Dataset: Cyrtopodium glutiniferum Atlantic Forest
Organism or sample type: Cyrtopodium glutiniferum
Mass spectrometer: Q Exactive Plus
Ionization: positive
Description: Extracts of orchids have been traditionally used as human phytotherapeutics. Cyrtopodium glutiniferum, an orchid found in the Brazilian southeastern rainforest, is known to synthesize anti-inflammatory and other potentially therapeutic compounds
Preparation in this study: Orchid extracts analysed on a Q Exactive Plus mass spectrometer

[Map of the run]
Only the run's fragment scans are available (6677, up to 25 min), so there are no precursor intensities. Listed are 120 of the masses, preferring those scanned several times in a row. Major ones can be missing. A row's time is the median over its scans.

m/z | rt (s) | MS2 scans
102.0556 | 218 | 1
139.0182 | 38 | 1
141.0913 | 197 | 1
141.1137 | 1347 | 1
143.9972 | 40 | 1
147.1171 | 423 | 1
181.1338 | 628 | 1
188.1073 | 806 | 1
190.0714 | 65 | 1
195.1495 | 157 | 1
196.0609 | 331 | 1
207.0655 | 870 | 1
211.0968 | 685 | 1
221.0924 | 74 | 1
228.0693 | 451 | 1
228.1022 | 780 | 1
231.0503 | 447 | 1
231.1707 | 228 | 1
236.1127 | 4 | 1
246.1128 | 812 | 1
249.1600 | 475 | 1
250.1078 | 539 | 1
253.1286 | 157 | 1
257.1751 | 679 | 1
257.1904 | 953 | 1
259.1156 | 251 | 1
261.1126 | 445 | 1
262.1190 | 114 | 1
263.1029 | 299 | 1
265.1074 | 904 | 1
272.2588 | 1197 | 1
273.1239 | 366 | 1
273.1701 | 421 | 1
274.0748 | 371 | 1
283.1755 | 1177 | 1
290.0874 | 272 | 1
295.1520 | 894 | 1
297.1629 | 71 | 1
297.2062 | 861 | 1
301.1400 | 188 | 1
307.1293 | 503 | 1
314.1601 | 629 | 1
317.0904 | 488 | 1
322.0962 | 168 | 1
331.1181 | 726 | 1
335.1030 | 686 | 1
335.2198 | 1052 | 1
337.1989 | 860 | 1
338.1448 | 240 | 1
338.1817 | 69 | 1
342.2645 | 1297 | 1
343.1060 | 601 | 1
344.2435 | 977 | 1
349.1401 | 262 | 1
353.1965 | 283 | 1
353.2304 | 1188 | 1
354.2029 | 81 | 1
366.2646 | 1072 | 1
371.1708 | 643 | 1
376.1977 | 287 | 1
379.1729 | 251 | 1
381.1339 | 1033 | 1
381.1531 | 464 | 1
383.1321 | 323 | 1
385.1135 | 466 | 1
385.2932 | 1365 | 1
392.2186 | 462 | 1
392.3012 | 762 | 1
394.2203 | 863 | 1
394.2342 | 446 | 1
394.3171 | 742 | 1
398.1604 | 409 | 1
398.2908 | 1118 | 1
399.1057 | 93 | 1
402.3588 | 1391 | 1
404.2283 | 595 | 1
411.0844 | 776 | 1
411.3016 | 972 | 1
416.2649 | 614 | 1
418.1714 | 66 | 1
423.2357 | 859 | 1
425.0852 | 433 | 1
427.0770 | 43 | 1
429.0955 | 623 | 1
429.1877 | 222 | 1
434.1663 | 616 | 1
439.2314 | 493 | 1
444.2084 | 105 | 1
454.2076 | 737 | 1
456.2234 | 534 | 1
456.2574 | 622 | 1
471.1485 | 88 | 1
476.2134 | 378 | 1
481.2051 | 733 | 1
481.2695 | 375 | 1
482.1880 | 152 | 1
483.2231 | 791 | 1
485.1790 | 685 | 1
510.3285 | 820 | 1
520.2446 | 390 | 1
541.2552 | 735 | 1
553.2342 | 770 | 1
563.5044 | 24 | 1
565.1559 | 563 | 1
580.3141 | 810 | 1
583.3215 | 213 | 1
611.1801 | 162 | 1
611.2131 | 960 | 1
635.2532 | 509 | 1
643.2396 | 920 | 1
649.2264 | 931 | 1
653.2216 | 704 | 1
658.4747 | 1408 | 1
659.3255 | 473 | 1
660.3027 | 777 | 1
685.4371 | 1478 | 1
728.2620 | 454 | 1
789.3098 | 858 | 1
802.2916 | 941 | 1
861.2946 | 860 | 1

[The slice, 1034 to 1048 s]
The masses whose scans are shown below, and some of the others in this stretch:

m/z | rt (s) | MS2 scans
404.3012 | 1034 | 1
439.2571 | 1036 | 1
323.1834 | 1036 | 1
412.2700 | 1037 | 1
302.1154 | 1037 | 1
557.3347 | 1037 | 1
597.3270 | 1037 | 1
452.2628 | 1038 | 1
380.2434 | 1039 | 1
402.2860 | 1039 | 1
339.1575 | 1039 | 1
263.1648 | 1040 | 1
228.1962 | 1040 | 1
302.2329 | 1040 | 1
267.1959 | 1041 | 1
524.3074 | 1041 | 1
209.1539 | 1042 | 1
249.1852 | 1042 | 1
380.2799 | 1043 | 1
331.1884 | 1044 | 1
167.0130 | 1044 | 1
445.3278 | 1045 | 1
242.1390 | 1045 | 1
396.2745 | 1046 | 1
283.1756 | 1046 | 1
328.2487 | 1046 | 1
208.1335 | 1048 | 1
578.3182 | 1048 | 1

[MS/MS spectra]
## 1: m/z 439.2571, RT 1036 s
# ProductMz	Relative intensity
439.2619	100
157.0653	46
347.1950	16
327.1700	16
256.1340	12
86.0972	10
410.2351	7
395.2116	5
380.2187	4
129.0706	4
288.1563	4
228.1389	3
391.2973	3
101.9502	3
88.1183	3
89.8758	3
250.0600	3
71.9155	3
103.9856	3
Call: Fragments with one fitting formula: 157.0653 C11H9O+, 129.0706 C10H9+, 86.0972 C5H12N+.

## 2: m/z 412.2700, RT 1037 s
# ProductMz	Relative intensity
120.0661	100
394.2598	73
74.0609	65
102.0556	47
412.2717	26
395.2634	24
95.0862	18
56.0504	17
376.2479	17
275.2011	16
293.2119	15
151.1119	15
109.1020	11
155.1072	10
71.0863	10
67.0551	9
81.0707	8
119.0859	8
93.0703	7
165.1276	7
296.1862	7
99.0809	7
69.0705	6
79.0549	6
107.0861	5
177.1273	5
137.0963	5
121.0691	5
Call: Composition C22H38NO6+; not identified further.
Assigned peaks:
  412.2717 C22H38NO6+ precursor
  394.2598 C22H36NO5+ loss of H2O
  293.2119 C18H29O3+
  275.2011 C18H27O2+
  165.1276 C11H17O+
  155.1072 C9H15O2+
  151.1119 C10H15O+
  137.0963 C9H13O+
  120.0661 C4H10NO3+
  119.0859 C9H11+
  109.1020 C8H13+
  107.0861 C8H11+
  102.0556 C4H8NO2+
  99.0809 C6H11O+
  95.0862 C7H11+
  93.0703 C7H9+
  81.0707 C6H9+
  79.0549 C6H7+
  74.0609 C3H8NO+
  71.0863 C5H11+
  69.0705 C5H9+
  67.0551 C5H7+
  56.0504 C3H6N+

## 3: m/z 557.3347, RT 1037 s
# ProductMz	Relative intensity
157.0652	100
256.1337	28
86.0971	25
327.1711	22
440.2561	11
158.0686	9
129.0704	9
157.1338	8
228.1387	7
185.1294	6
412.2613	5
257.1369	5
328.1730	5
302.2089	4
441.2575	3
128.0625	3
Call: Ion C30H45N4O6+, likely [M+H]+ of C30H44N4O6; structure open. Class: Carboxylic acids and derivatives.
Assigned peaks:
  440.2561 C25H34N3O4+
  412.2613 C24H34N3O3+
  228.1387 C15H18NO+
  185.1294 C9H17N2O2+
  157.1338 C8H17N2O+
  157.0652 C11H9O+
  129.0704 C10H9+
  86.0971 C5H12N+

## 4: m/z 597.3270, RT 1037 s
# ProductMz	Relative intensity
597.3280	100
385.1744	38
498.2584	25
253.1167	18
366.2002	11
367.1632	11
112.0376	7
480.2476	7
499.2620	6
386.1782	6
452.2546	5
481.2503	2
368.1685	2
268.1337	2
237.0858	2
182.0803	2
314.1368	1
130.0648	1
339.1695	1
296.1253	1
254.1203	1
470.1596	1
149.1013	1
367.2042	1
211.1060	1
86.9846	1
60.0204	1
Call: Ion C30H46N4NaO7+, likely [M+Na]+ of C30H46N4O7; structure open.
Assigned peaks:
  597.3280 C30H46N4NaO7+ precursor
  452.2546 C24H35N3NaO4+
  367.1632 C16H23N4O6+
  366.2002 C27H26O+•
  253.1167 C10H18N2NaO4+
  237.0858 C9H14N2NaO4+
  112.0376 C3H7NNaO2+

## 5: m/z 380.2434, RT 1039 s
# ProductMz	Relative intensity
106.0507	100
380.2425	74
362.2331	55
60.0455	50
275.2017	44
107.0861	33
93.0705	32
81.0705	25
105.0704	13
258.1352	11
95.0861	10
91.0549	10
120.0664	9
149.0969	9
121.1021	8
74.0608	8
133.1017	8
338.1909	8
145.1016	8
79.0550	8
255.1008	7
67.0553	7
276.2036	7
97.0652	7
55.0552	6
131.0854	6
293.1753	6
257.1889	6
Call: Mass differences fit H2O to 362.2331. Fragments with one fitting formula: 149.0969 C10H13O+, 145.1016 C11H13+, 133.1017 C10H13+, 121.1021 C9H13+, 120.0664 C4H10NO3+, 107.0861 C8H11+, 106.0507 C3H8NO3+, 105.0704 C8H9+, 97.0652 C6H9O+, 95.0861 C7H11+, 93.0705 C7H9+, 91.0549 C7H7+, 81.0705 C6H9+, 79.0550 C6H7+, 74.0608 C3H8NO+.

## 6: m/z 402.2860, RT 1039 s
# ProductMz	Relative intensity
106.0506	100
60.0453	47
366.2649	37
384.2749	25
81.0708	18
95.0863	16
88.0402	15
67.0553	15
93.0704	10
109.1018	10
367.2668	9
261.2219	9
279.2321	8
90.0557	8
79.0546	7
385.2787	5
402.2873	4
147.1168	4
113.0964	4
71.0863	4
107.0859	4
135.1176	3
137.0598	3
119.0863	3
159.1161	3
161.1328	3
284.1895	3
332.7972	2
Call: Ion C21H40NO6+, likely [M+H]+ of C21H39NO6; structure open.
Assigned peaks:
  402.2873 C21H40NO6+ precursor
  366.2649 C21H36NO4+ loss of 2 H2O
  261.2219 C18H29O+
  109.1018 C8H13+
  106.0506 C3H8NO3+
  95.0863 C7H11+
  93.0704 C7H9+
  90.0557 C3H8NO2+
  88.0402 C3H6NO2+
  81.0708 C6H9+
  79.0546 C6H7+
  67.0553 C5H7+
  60.0453 C2H6NO+

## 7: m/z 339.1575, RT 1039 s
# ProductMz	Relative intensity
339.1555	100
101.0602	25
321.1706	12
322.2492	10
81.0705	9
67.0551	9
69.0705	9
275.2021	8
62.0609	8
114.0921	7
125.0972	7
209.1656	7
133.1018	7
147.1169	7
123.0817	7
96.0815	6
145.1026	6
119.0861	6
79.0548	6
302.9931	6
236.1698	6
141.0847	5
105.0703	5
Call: Fragments with one fitting formula: 133.1018 C10H13+, 125.0972 C8H13O+, 119.0861 C9H11+, 114.0921 C6H12NO+, 105.0703 C8H9+, 101.0602 C5H9O2+, 96.0815 C6H10N+, 81.0705 C6H9+, 79.0548 C6H7+, 69.0705 C5H9+, 62.0609 C2H8NO+.

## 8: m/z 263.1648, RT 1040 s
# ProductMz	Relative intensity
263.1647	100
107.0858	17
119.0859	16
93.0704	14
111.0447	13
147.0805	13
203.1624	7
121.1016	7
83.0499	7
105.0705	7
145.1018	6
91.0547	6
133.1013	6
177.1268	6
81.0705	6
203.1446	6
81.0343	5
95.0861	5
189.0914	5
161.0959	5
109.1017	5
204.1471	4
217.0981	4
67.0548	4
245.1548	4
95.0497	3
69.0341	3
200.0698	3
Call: Composition C16H23O3+; not identified further.
Assigned peaks:
  263.1647 C16H23O3+ precursor
  245.1548 C16H21O2+ loss of H2O
  203.1446 C14H19O+ loss of C2H4O2
  189.0914 C12H13O2+ loss of C4H10O
  147.0805 C10H11O+
  145.1018 C11H13+
  133.1013 C10H13+
  121.1016 C9H13+
  119.0859 C9H11+
  111.0447 C6H7O2+
  109.1017 C8H13+
  107.0858 C8H11+
  105.0705 C8H9+
  95.0861 C7H11+
  95.0497 C6H7O+
  93.0704 C7H9+
  91.0547 C7H7+
  83.0499 C5H7O+
  81.0705 C6H9+
  81.0343 C5H5O+
  69.0341 C4H5O+
  67.0548 C5H7+

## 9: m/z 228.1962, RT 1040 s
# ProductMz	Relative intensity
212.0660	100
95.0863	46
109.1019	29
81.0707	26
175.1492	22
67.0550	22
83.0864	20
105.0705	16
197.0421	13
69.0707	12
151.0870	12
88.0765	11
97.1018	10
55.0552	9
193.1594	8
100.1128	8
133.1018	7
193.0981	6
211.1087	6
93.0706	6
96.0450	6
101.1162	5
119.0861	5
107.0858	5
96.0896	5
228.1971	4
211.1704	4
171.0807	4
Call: Ion C13H26NO2+, likely [M+NH4]+ of C13H22O2; structure open.
Assigned peaks:
  228.1971 C13H26NO2+ precursor
  211.1704 C13H23O2+ loss of NH3
  193.1594 C13H21O+ loss of H2O + NH3
  175.1492 C13H19+ loss of 2 H2O + NH3
  133.1018 C10H13+
  119.0861 C9H11+
  109.1019 C8H13+
  107.0858 C8H11+
  105.0705 C8H9+
  97.1018 C7H13+
  95.0863 C7H11+
  93.0706 C7H9+
  83.0864 C6H11+
  81.0707 C6H9+
  69.0707 C5H9+
  67.0550 C5H7+
  55.0552 C4H7+

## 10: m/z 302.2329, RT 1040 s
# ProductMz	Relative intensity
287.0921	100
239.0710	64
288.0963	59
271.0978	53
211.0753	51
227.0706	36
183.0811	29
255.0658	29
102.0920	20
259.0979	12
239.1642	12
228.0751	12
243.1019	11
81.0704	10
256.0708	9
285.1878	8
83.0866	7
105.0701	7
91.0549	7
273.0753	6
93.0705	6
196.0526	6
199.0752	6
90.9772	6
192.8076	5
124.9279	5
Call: Fragments with one fitting formula: 102.0920 C5H12NO+, 93.0705 C7H9+, 91.0549 C7H7+, 81.0704 C6H9+.

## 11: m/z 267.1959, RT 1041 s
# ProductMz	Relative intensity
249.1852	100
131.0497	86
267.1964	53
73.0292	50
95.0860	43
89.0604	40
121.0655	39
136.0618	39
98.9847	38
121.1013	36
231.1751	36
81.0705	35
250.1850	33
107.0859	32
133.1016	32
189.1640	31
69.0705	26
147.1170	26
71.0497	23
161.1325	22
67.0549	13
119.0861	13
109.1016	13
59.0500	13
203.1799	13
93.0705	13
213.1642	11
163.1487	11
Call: Composition C16H27O3+; not identified further.
Assigned peaks:
  267.1964 C16H27O3+ precursor
  231.1751 C16H23O+ loss of 2 H2O
  213.1642 C16H21+ loss of 3 H2O
  203.1799 C15H23+ loss of CH2O2 + H2O
  189.1640 C14H21+ loss of C2H6O3
  163.1487 C12H19+
  161.1325 C12H17+
  147.1170 C11H15+
  133.1016 C10H13+
  131.0497 C9H7O+
  121.1013 C9H13+
  121.0655 C8H9O+
  119.0861 C9H11+
  109.1016 C8H13+
  107.0859 C8H11+
  95.0860 C7H11+
  93.0705 C7H9+
  81.0705 C6H9+
  73.0292 C3H5O2+
  71.0497 C4H7O+
  69.0705 C5H9+
  67.0549 C5H7+
  59.0500 C3H7O+

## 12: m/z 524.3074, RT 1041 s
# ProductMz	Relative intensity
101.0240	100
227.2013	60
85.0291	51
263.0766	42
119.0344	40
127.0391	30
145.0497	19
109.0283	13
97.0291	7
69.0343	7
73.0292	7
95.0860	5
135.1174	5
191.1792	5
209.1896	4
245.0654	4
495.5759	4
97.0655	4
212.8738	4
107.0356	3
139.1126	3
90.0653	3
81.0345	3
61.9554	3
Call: Ion C24H46NO11+, likely [M+NH4]+ of C24H42O11; structure open. Class: Saccharolipids.
Assigned peaks:
  263.0766 C10H15O8+
  227.2013 C14H27O2+
  145.0497 C6H9O4+
  135.1174 C10H15+
  127.0391 C6H7O3+
  119.0344 C4H7O4+
  109.0283 C6H5O2+
  101.0240 C4H5O3+
  97.0291 C5H5O2+
  95.0860 C7H11+
  85.0291 C4H5O2+
  73.0292 C3H5O2+
  69.0343 C4H5O+

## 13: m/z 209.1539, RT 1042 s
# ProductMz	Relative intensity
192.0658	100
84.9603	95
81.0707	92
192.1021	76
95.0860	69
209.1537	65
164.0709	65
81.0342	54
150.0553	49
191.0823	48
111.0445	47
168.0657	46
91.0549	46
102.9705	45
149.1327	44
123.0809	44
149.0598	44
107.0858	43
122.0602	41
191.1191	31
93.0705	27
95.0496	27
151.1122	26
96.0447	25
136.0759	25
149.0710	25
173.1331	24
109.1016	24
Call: Best ion formula, uncertain: C13H21O2+.

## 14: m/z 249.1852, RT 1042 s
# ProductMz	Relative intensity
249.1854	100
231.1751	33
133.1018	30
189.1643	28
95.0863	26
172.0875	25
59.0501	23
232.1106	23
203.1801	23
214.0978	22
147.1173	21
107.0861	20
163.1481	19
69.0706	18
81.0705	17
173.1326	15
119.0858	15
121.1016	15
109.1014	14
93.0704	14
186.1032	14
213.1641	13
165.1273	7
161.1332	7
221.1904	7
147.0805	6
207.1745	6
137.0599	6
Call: Composition C16H25O2+; not identified further.
Assigned peaks:
  249.1854 C16H25O2+ precursor
  231.1751 C16H23O+ loss of H2O
  221.1904 C15H25O+ loss of CO
  213.1641 C16H21+ loss of 2 H2O
  207.1745 C14H23O+ loss of C2H2O
  203.1801 C15H23+ loss of CH2O2
  189.1643 C14H21+ loss of C2H4O2
  173.1326 C13H17+ loss of C3H8O2
  165.1273 C11H17O+ loss of C5H8O
  163.1481 C12H19+ loss of C4H6O2
  161.1332 C12H17+ loss of C4H8O2
  147.1173 C11H15+
  147.0805 C10H11O+
  137.0599 C8H9O2+
  133.1018 C10H13+
  121.1016 C9H13+
  119.0858 C9H11+
  109.1014 C8H13+
  107.0861 C8H11+
  95.0863 C7H11+
  93.0704 C7H9+
  81.0705 C6H9+
  69.0706 C5H9+
  59.0501 C3H7O+

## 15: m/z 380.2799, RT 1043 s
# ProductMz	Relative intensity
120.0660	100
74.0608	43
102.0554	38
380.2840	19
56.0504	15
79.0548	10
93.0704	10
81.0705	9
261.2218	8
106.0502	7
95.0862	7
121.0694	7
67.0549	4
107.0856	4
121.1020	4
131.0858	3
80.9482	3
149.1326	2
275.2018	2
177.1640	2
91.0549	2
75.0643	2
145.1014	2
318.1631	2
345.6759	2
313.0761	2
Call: Ion C22H38NO4+, likely [M+H]+ of C22H37NO4; structure open. Class: Carboxylic acids and derivatives.
Assigned peaks:
  380.2840 C22H38NO4+ precursor
  261.2218 C18H29O+
  120.0660 C4H10NO3+
  107.0856 C8H11+
  106.0502 C3H8NO3+
  102.0554 C4H8NO2+
  95.0862 C7H11+
  93.0704 C7H9+
  81.0705 C6H9+
  79.0548 C6H7+
  74.0608 C3H8NO+
  67.0549 C5H7+
  56.0504 C3H6N+

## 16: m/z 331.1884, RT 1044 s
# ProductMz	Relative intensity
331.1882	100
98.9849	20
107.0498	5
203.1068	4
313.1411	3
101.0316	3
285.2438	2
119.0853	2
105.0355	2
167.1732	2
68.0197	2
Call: Best ion formula, uncertain: C18H28NaO4+.
Assigned peaks:
  331.1882 C18H28NaO4+ precursor
  203.1068 C13H15O2+
  119.0853 C9H11+
  107.0498 C7H7O+

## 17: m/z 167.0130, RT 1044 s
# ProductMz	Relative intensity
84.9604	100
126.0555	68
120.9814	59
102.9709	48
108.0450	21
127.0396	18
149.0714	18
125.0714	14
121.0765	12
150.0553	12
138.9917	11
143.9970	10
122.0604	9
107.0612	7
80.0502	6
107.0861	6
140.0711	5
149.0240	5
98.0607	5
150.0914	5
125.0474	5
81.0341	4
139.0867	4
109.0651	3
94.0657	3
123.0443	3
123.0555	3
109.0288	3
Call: Reads as calcium adduct ion (CaC5H7N2O2+).

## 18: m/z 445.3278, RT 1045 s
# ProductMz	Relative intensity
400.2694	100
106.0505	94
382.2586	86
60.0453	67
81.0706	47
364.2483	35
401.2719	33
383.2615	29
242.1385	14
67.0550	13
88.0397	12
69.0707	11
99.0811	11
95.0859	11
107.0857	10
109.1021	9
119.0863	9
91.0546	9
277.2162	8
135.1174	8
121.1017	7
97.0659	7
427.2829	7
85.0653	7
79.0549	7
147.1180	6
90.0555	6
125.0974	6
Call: Best ion formula, uncertain: C23H45N2O6+.

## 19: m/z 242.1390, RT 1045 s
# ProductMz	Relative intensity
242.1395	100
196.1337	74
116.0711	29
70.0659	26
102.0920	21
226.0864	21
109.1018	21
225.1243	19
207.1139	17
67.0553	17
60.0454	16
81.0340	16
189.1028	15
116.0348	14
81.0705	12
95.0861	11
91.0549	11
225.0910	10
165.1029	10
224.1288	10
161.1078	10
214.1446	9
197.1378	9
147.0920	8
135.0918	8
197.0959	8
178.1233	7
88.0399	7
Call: Ion C12H20NO4+, likely [M+H]+ of C12H19NO4; structure open.
Assigned peaks:
  242.1395 C12H20NO4+ precursor
  224.1288 C12H18NO3+ loss of H2O
  214.1446 C11H20NO3+ loss of CO
  196.1337 C11H18NO2+ loss of CH2O2
  178.1233 C11H16NO+ loss of CH2O2 + H2O
  116.0711 C5H10NO2+
  116.0348 C4H6NO3+
  109.1018 C8H13+
  102.0920 C5H12NO+
  95.0861 C7H11+
  91.0549 C7H7+
  88.0399 C3H6NO2+
  81.0705 C6H9+
  81.0340 C5H5O+
  70.0659 C4H8N+
  67.0553 C5H7+
  60.0454 C2H6NO+

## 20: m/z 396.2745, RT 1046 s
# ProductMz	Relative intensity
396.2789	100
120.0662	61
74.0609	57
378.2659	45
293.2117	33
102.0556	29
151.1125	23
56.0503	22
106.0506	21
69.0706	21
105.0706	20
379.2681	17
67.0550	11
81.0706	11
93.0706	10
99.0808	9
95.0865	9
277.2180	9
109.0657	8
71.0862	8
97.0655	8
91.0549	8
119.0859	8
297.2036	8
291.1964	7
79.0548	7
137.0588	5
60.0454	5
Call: Ion C22H38NO5+, likely [M+H]+ of C22H37NO5; structure open.
Assigned peaks:
  396.2789 C22H38NO5+ precursor
  378.2659 C22H36NO4+ loss of H2O
  291.1964 C18H27O3+
  277.2180 C18H29O2+
  151.1125 C10H15O+
  120.0662 C4H10NO3+
  119.0859 C9H11+
  109.0657 C7H9O+
  106.0506 C3H8NO3+
  105.0706 C8H9+
  102.0556 C4H8NO2+
  99.0808 C6H11O+
  97.0655 C6H9O+
  95.0865 C7H11+
  93.0706 C7H9+
  91.0549 C7H7+
  81.0706 C6H9+
  79.0548 C6H7+
  74.0609 C3H8NO+
  71.0862 C5H11+
  69.0706 C5H9+
  67.0550 C5H7+
  60.0454 C2H6NO+
  56.0503 C3H6N+

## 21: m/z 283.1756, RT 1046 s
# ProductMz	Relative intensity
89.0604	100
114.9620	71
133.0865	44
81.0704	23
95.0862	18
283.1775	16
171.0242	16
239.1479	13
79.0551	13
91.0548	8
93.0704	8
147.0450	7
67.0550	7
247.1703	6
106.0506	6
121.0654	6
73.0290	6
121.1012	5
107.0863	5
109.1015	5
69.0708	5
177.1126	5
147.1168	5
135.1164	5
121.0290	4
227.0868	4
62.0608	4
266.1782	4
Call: [M+H]+ of C12H26O7, probably Hexaethylene glycol, OCCOCCOCCOCCOCCOCCO.
Assigned peaks:
  283.1775 C12H27O7+ precursor
  177.1126 C8H17O4+ (piece *CCOCCOCCOCCO)
  147.1168 C11H15+
  133.0865 C6H13O3+ (piece *CCOCCOCCO)
  121.1012 C9H13+
  121.0654 C8H9O+
  121.0290 C7H5O2+
  109.1015 C8H13+
  107.0863 C8H11+
  95.0862 C7H11+
  93.0704 C7H9+
  91.0548 C7H7+
  89.0604 C4H9O2+ (piece *CCOCCO)
  81.0704 C6H9+
  79.0551 C6H7+
  73.0290 C3H5O2+
  69.0708 C5H9+
  67.0550 C5H7+
Candidates for C12H26O7 [M+H]+, with the chance of each:
  Hexaethylene glycol, OCCOCCOCCOCCOCCOCCO (0.80)
  something else (0.20)

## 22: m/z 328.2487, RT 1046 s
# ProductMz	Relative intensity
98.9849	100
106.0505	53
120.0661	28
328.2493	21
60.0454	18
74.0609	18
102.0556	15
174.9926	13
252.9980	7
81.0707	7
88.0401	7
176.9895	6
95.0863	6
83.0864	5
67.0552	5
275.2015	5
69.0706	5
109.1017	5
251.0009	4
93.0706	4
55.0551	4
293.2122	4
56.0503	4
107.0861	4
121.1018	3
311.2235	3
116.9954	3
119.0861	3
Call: Best ion formula, uncertain: C18H34NO4+.
Assigned peaks:
  328.2493 C18H34NO4+ precursor
  275.2015 C18H27O2+ loss of 2 H2O + NH3
  109.1017 C8H13+
  95.0863 C7H11+
  93.0706 C7H9+
  83.0864 C6H11+
  81.0707 C6H9+
  69.0706 C5H9+
  67.0552 C5H7+

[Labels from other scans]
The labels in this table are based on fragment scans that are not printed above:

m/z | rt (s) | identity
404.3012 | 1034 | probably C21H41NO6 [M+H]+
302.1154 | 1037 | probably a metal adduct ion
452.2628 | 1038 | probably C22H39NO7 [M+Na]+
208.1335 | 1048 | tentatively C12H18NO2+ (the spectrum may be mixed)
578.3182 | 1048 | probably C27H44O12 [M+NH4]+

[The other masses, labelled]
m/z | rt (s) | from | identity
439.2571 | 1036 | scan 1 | no label
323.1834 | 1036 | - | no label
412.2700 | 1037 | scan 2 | C22H38NO6+
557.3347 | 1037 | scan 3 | probably C30H44N4O6 [M+H]+
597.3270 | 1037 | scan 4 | probably C30H46N4O7 [M+Na]+
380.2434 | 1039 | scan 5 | no label
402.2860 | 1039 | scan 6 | probably C21H39NO6 [M+H]+
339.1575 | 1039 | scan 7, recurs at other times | no label (perhaps background, or a peak's tail)
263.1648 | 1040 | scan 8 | C16H23O3+
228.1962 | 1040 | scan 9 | probably C13H22O2 [M+NH4]+
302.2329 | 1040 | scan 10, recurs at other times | no label (perhaps background, or a peak's tail)
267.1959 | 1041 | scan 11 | C16H27O3+
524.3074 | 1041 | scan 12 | probably C24H42O11 [M+NH4]+
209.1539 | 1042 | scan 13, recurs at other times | tentatively C13H21O2+ (perhaps background, or a peak's tail)
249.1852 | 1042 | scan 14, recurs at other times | C16H25O2+ (perhaps background, or a peak's tail)
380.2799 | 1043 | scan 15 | probably C22H37NO4 [M+H]+
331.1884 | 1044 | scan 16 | tentatively C18H28NaO4+
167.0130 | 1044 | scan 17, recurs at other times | probably a calcium adduct ion (perhaps background, or a peak's tail)
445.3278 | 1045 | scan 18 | tentatively C23H45N2O6+
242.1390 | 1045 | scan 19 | probably C12H19NO4 [M+H]+
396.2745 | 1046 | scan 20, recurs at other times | probably C22H37NO5 [M+H]+ (perhaps background, or a peak's tail)
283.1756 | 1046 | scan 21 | likely Hexaethylene glycol, C12H26O7 [M+H]+, usually a lab contaminant
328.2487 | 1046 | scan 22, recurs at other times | tentatively C18H34NO4+ (perhaps background, or a peak's tail)